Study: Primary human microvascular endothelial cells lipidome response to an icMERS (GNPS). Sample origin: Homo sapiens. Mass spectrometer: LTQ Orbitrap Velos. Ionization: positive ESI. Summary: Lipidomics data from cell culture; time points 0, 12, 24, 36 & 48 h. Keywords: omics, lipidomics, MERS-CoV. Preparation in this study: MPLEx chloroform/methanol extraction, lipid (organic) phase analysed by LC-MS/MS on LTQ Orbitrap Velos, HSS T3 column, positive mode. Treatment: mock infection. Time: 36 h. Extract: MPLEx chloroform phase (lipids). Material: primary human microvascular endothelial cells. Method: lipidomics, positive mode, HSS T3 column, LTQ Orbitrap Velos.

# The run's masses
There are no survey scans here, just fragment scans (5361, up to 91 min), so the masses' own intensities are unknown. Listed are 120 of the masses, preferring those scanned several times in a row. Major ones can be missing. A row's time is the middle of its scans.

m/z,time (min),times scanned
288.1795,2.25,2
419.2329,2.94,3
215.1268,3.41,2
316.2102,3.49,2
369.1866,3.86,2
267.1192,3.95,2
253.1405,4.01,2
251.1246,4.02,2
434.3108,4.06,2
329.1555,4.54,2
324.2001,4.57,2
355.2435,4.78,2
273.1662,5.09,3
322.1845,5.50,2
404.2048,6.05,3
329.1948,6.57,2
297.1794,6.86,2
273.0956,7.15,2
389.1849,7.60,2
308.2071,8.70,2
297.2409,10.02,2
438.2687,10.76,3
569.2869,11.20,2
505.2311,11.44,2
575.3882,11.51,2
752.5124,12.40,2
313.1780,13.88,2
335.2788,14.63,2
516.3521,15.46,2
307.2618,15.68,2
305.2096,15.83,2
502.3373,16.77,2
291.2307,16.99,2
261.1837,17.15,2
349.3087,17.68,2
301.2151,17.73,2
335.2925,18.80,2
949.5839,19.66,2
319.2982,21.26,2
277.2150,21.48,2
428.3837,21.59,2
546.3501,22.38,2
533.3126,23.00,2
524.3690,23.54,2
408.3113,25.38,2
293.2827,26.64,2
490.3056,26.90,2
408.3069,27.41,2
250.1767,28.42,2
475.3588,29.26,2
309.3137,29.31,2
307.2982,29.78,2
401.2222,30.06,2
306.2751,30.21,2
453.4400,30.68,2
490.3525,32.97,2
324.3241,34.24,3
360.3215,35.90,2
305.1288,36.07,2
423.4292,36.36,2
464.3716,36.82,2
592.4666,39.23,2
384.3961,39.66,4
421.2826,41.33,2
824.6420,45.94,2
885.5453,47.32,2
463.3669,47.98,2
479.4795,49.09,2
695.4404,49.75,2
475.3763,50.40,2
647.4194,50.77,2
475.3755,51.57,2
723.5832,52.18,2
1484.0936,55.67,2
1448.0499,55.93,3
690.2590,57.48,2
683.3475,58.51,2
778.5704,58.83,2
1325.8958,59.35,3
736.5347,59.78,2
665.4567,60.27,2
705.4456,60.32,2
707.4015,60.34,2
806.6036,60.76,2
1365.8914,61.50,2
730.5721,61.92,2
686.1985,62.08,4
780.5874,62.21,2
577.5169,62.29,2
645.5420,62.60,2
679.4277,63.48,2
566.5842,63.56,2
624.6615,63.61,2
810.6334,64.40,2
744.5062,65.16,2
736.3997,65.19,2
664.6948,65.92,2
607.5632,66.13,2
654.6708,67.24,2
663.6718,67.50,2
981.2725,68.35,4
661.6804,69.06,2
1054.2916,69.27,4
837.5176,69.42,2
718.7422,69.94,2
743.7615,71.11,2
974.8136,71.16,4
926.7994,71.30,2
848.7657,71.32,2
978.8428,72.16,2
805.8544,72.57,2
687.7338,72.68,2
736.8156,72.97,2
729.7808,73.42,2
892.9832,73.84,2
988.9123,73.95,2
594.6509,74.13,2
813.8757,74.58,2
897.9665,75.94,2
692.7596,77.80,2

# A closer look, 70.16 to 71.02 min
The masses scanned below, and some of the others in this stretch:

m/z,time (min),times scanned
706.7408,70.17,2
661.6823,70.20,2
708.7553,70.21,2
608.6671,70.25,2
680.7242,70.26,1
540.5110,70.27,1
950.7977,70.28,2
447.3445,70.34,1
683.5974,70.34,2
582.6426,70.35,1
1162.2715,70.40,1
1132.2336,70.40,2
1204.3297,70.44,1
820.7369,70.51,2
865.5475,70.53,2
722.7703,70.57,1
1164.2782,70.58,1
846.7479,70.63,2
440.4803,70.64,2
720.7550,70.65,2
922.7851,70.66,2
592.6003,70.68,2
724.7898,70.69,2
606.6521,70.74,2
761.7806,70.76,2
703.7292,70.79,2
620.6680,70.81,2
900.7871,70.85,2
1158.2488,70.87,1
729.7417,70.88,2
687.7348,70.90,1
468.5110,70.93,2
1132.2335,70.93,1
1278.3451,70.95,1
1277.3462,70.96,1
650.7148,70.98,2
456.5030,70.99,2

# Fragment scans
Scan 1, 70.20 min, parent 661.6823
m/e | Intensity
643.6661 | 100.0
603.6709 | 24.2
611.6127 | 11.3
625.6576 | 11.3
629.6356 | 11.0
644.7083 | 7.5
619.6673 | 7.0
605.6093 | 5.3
Ion formula probably C45H89O2+. This ion alone may not settle the call.

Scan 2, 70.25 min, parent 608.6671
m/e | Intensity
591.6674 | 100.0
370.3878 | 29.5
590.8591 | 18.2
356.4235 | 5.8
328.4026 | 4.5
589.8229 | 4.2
Ion formula probably C41H86NO+.

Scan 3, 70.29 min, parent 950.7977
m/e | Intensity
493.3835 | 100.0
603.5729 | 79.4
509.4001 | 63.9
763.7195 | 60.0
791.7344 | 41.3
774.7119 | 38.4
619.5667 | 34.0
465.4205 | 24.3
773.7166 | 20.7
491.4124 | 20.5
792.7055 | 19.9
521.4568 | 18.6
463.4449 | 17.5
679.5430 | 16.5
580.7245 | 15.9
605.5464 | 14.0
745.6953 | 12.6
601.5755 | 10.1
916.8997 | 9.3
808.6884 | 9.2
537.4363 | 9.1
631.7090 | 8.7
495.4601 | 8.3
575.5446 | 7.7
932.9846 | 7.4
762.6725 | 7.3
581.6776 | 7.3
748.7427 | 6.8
Ion formula probably C57H108NO9+. This scan alone may not settle the call.
Annotated peaks: m/z 792.7055 C49H94NO6+; m/z 774.7119 C46H96NO7+; m/z 745.6953 C48H91NO4+•; m/z 631.7090 C45H91+; m/z 619.5667 C40H75O4+; m/z 605.5464 C39H73O4+; m/z 601.5755 C37H77O5+; m/z 509.4001 C37H51N+•; m/z 493.3835 C37H49+; m/z 491.4124 C34H53NO+•

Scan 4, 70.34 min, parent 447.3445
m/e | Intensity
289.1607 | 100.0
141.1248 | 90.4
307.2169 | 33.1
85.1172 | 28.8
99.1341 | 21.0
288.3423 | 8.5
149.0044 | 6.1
Ion formula probably C28H47O4+. This scan alone may not settle the call. Much of the strong signal is not assigned to this ion.

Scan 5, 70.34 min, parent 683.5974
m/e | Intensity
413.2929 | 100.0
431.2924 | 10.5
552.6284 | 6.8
Ion formula probably C42H83O4S+. This scan alone may not settle the call. Much of the strong signal is not assigned to this ion.

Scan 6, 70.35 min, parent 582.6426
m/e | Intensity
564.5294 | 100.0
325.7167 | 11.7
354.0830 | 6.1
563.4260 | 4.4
Likely inorganic or metal-containing ion.

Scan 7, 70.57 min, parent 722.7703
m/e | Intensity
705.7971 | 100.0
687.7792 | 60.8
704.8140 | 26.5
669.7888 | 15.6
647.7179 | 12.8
Ion formula probably C48H100NO2+. This scan alone may not settle the call. Much of the strong signal is not assigned to this ion.

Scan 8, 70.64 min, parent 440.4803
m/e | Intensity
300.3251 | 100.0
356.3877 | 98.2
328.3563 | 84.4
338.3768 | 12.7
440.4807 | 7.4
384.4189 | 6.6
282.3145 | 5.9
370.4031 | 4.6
C29H62NO+ fits the precursor's mass; [M+H]+ of C29H61NO. Structure not assigned.
Annotated peaks: m/z 440.4807 C29H62NO+ precursor; m/z 384.4189 C25H54NO+ (loss of C4H8); m/z 370.4031 C24H52NO+ (loss of C5H10); m/z 356.3877 C23H50NO+ (loss of C6H12); m/z 338.3768 C23H48N+; m/z 328.3563 C21H46NO+; m/z 300.3251 C19H42NO+; m/z 282.3145 C19H40N+

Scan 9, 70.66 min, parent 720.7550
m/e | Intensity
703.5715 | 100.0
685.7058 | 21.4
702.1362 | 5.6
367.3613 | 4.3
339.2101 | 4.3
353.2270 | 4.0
Ion formula probably C48H98NO2+. This scan alone may not settle the call. Much of the strong signal is not assigned to this ion.

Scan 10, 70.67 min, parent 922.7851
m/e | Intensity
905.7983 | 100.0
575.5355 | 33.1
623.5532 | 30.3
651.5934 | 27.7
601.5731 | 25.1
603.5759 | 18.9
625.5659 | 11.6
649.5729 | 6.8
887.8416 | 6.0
Ion formula probably C59H104NO6+. This scan alone may not settle the call.

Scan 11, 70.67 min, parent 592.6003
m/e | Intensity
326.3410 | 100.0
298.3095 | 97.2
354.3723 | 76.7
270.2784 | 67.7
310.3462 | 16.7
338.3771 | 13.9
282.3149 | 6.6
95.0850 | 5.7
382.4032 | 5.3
Ion formula probably C39H78NO2+.
Annotated peaks: m/z 382.4032 C25H52NO+; m/z 354.3723 C23H48NO+; m/z 338.3771 C23H48N+; m/z 326.3410 C21H44NO+; m/z 310.3462 C21H44N+; m/z 298.3095 C19H40NO+; m/z 282.3149 C19H40N+; m/z 270.2784 C17H36NO+; m/z 95.0850 C7H11+

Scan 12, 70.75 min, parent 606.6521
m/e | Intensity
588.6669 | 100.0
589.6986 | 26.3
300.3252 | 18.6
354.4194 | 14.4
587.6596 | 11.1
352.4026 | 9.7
Likely inorganic or metal-containing ion.

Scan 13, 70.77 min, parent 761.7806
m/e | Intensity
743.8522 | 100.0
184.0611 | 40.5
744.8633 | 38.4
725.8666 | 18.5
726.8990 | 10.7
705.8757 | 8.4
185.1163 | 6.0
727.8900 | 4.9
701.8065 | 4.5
Ion formula probably C50H101N2O2+. This ion alone may not settle the call.

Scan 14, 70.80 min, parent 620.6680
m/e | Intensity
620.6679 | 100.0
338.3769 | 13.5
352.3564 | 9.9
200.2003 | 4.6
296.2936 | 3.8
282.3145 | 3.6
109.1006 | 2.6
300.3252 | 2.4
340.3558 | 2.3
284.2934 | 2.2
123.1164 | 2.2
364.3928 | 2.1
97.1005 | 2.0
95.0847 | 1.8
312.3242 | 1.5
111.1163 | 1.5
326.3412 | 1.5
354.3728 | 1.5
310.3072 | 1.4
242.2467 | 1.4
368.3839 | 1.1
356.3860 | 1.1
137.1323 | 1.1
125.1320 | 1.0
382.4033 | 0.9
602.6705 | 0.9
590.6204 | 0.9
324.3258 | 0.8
Ion formula probably C42H86NO+.
Annotated peaks: m/z 620.6679 C42H86NO+ precursor; m/z 590.6204 C40H80NO+ (loss of C2H6); m/z 382.4033 C25H52NO+; m/z 364.3928 C25H50N+; m/z 356.3860 C23H50NO+; m/z 354.3728 C23H48NO+; m/z 352.3564 C23H46NO+; m/z 340.3558 C22H46NO+; m/z 338.3769 C23H48N+; m/z 326.3412 C21H44NO+; m/z 324.3258 C21H42NO+; m/z 312.3242 C20H42NO+; m/z 300.3252 C19H42NO+; m/z 296.2936 C19H38NO+; m/z 284.2934 C18H38NO+; m/z 282.3145 C19H40N+; m/z 242.2467 C15H32NO+; m/z 200.2003 C12H26NO+; m/z 137.1323 C10H17+; m/z 125.1320 C9H17+; m/z 123.1164 C9H15+; m/z 111.1163 C8H15+; m/z 109.1006 C8H13+; m/z 97.1005 C7H13+; m/z 95.0847 C7H11+

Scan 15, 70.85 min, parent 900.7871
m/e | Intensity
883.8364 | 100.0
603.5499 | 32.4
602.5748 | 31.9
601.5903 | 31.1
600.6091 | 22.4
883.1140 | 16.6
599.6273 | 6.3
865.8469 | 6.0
Ion formula probably C57H104NO6+. What was isolated is the M+2 isotope of that ion.

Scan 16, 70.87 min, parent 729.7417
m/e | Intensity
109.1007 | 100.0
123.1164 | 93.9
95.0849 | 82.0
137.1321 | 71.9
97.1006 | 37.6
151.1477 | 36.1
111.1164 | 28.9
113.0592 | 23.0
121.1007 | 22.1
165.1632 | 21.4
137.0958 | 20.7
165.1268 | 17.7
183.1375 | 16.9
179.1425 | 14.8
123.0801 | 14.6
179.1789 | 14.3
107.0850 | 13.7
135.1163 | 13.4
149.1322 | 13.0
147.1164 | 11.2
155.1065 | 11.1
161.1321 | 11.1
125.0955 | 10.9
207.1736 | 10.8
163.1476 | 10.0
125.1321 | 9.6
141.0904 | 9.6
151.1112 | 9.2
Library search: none. Ranked ion formulas (unconfirmed): C50H97O2+ 0.80. If right, neutral C50H96O2, [M+H]+. Under C50H97O2+: assigned ions: 207.1736 C14H23O+, 183.1375 C11H19O2+, 179.1789 C13H23+, 179.1425 C12H19O+, 165.1632 C12H21+, 165.1268 C11H17O+, 163.1476 C12H19+, 161.1321 C12H17+, 155.1065 C9H15O2+, 151.1477 C11H19+, 151.1112 C10H15O+, 149.1322 C11H17+, 147.1164 C11H15+, 141.0904 C8H13O2+, 137.1321 C10H17+, 137.0958 C9H13O+, 135.1163 C10H15+, 125.1321 C9H17+, 125.0955 C8H13O+, 123.1164 C9H15+, 123.0801 C8H11O+, 121.1007 C9H13+, 113.0592 C6H9O2+, 111.1164 C8H15+, 109.1007 C8H13+, 107.0850 C8H11+, 97.1006 C7H13+, 95.0849 C7H11+.

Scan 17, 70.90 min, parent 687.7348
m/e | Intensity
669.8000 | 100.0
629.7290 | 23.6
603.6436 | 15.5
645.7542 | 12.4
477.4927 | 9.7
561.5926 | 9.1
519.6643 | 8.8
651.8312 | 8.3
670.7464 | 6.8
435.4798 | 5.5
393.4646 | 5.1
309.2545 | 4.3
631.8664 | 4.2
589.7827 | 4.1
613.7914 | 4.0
Likely inorganic or metal-containing ion.

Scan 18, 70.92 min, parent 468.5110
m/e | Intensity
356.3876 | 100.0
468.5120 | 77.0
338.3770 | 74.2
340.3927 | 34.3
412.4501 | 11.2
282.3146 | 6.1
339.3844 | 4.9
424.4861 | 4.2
C31H66NO+; most likely C31H66NO as [M]+. No structure assigned.
Annotated peaks: m/z 468.5120 C31H66NO+ precursor; m/z 424.4861 C29H62N+ (loss of C2H4O); m/z 412.4501 C27H58NO+ (loss of C4H8); m/z 356.3876 C23H50NO+; m/z 340.3927 C23H50N+; m/z 338.3770 C23H48N+; m/z 282.3146 C19H40N+

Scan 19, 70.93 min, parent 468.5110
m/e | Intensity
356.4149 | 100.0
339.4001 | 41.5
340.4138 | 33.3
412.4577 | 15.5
Composition C31H66NO+; not identified further. This scan alone may not settle the call. Much of the strong signal is not assigned to this ion.

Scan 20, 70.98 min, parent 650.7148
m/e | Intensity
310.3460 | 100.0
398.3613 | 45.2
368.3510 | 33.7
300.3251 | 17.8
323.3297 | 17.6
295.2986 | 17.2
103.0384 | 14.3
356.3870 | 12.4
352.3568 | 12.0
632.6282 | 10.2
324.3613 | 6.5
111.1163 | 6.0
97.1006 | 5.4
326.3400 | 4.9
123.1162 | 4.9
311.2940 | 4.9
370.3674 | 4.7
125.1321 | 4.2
Ion formula probably C44H92NO+. This scan alone may not settle the call.
Annotated peaks: m/z 356.3870 C23H50NO+; m/z 326.3400 C21H44NO+; m/z 324.3613 C22H46N+; m/z 323.3297 C22H43O+; m/z 310.3460 C21H44N+; m/z 300.3251 C19H42NO+; m/z 295.2986 C20H39O+; m/z 125.1321 C9H17+; m/z 123.1162 C9H15+; m/z 111.1163 C8H15+; m/z 97.1006 C7H13+

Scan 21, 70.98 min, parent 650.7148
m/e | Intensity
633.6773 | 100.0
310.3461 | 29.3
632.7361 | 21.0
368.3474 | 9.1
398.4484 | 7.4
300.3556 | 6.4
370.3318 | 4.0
Ion formula probably C44H92NO+. This scan alone may not settle the call.

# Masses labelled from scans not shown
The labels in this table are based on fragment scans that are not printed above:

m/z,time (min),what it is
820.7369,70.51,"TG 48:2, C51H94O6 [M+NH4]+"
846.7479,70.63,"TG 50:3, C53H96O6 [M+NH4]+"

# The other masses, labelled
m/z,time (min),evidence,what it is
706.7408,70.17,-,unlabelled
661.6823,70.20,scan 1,tentatively C45H89O2+
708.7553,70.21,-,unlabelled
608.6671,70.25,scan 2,tentatively C41H86NO+
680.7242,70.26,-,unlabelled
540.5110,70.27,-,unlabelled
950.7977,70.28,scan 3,tentatively C57H108NO9+
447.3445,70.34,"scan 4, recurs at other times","tentatively C28H47O4+ (the spectrum may be mixed) (perhaps background, or a peak's tail)"
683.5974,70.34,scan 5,tentatively C42H83O4S+ (the spectrum may be mixed)
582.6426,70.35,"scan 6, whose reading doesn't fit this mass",unlabelled
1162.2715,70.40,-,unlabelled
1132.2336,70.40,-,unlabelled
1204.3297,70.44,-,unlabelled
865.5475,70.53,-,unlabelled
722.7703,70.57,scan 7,tentatively C48H100NO2+ (the spectrum may be mixed)
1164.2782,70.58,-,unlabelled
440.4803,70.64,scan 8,probably C29H61NO [M+H]+
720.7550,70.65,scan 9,tentatively C48H98NO2+ (the spectrum may be mixed)
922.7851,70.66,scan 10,tentatively C59H104NO6+
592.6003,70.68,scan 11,tentatively C39H78NO2+
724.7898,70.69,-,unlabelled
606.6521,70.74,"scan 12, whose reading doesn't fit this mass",unlabelled
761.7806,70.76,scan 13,tentatively C50H101N2O2+
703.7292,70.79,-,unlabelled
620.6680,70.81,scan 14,tentatively C42H86NO+
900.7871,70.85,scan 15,perhaps an isotope peak of C57H104NO6+
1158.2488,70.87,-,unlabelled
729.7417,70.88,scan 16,unlabelled
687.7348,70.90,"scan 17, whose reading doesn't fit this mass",unlabelled
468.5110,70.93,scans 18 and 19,probably C31H66NO [M]+
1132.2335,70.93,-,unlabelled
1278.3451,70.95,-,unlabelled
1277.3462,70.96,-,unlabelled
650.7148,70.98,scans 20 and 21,tentatively C44H92NO+
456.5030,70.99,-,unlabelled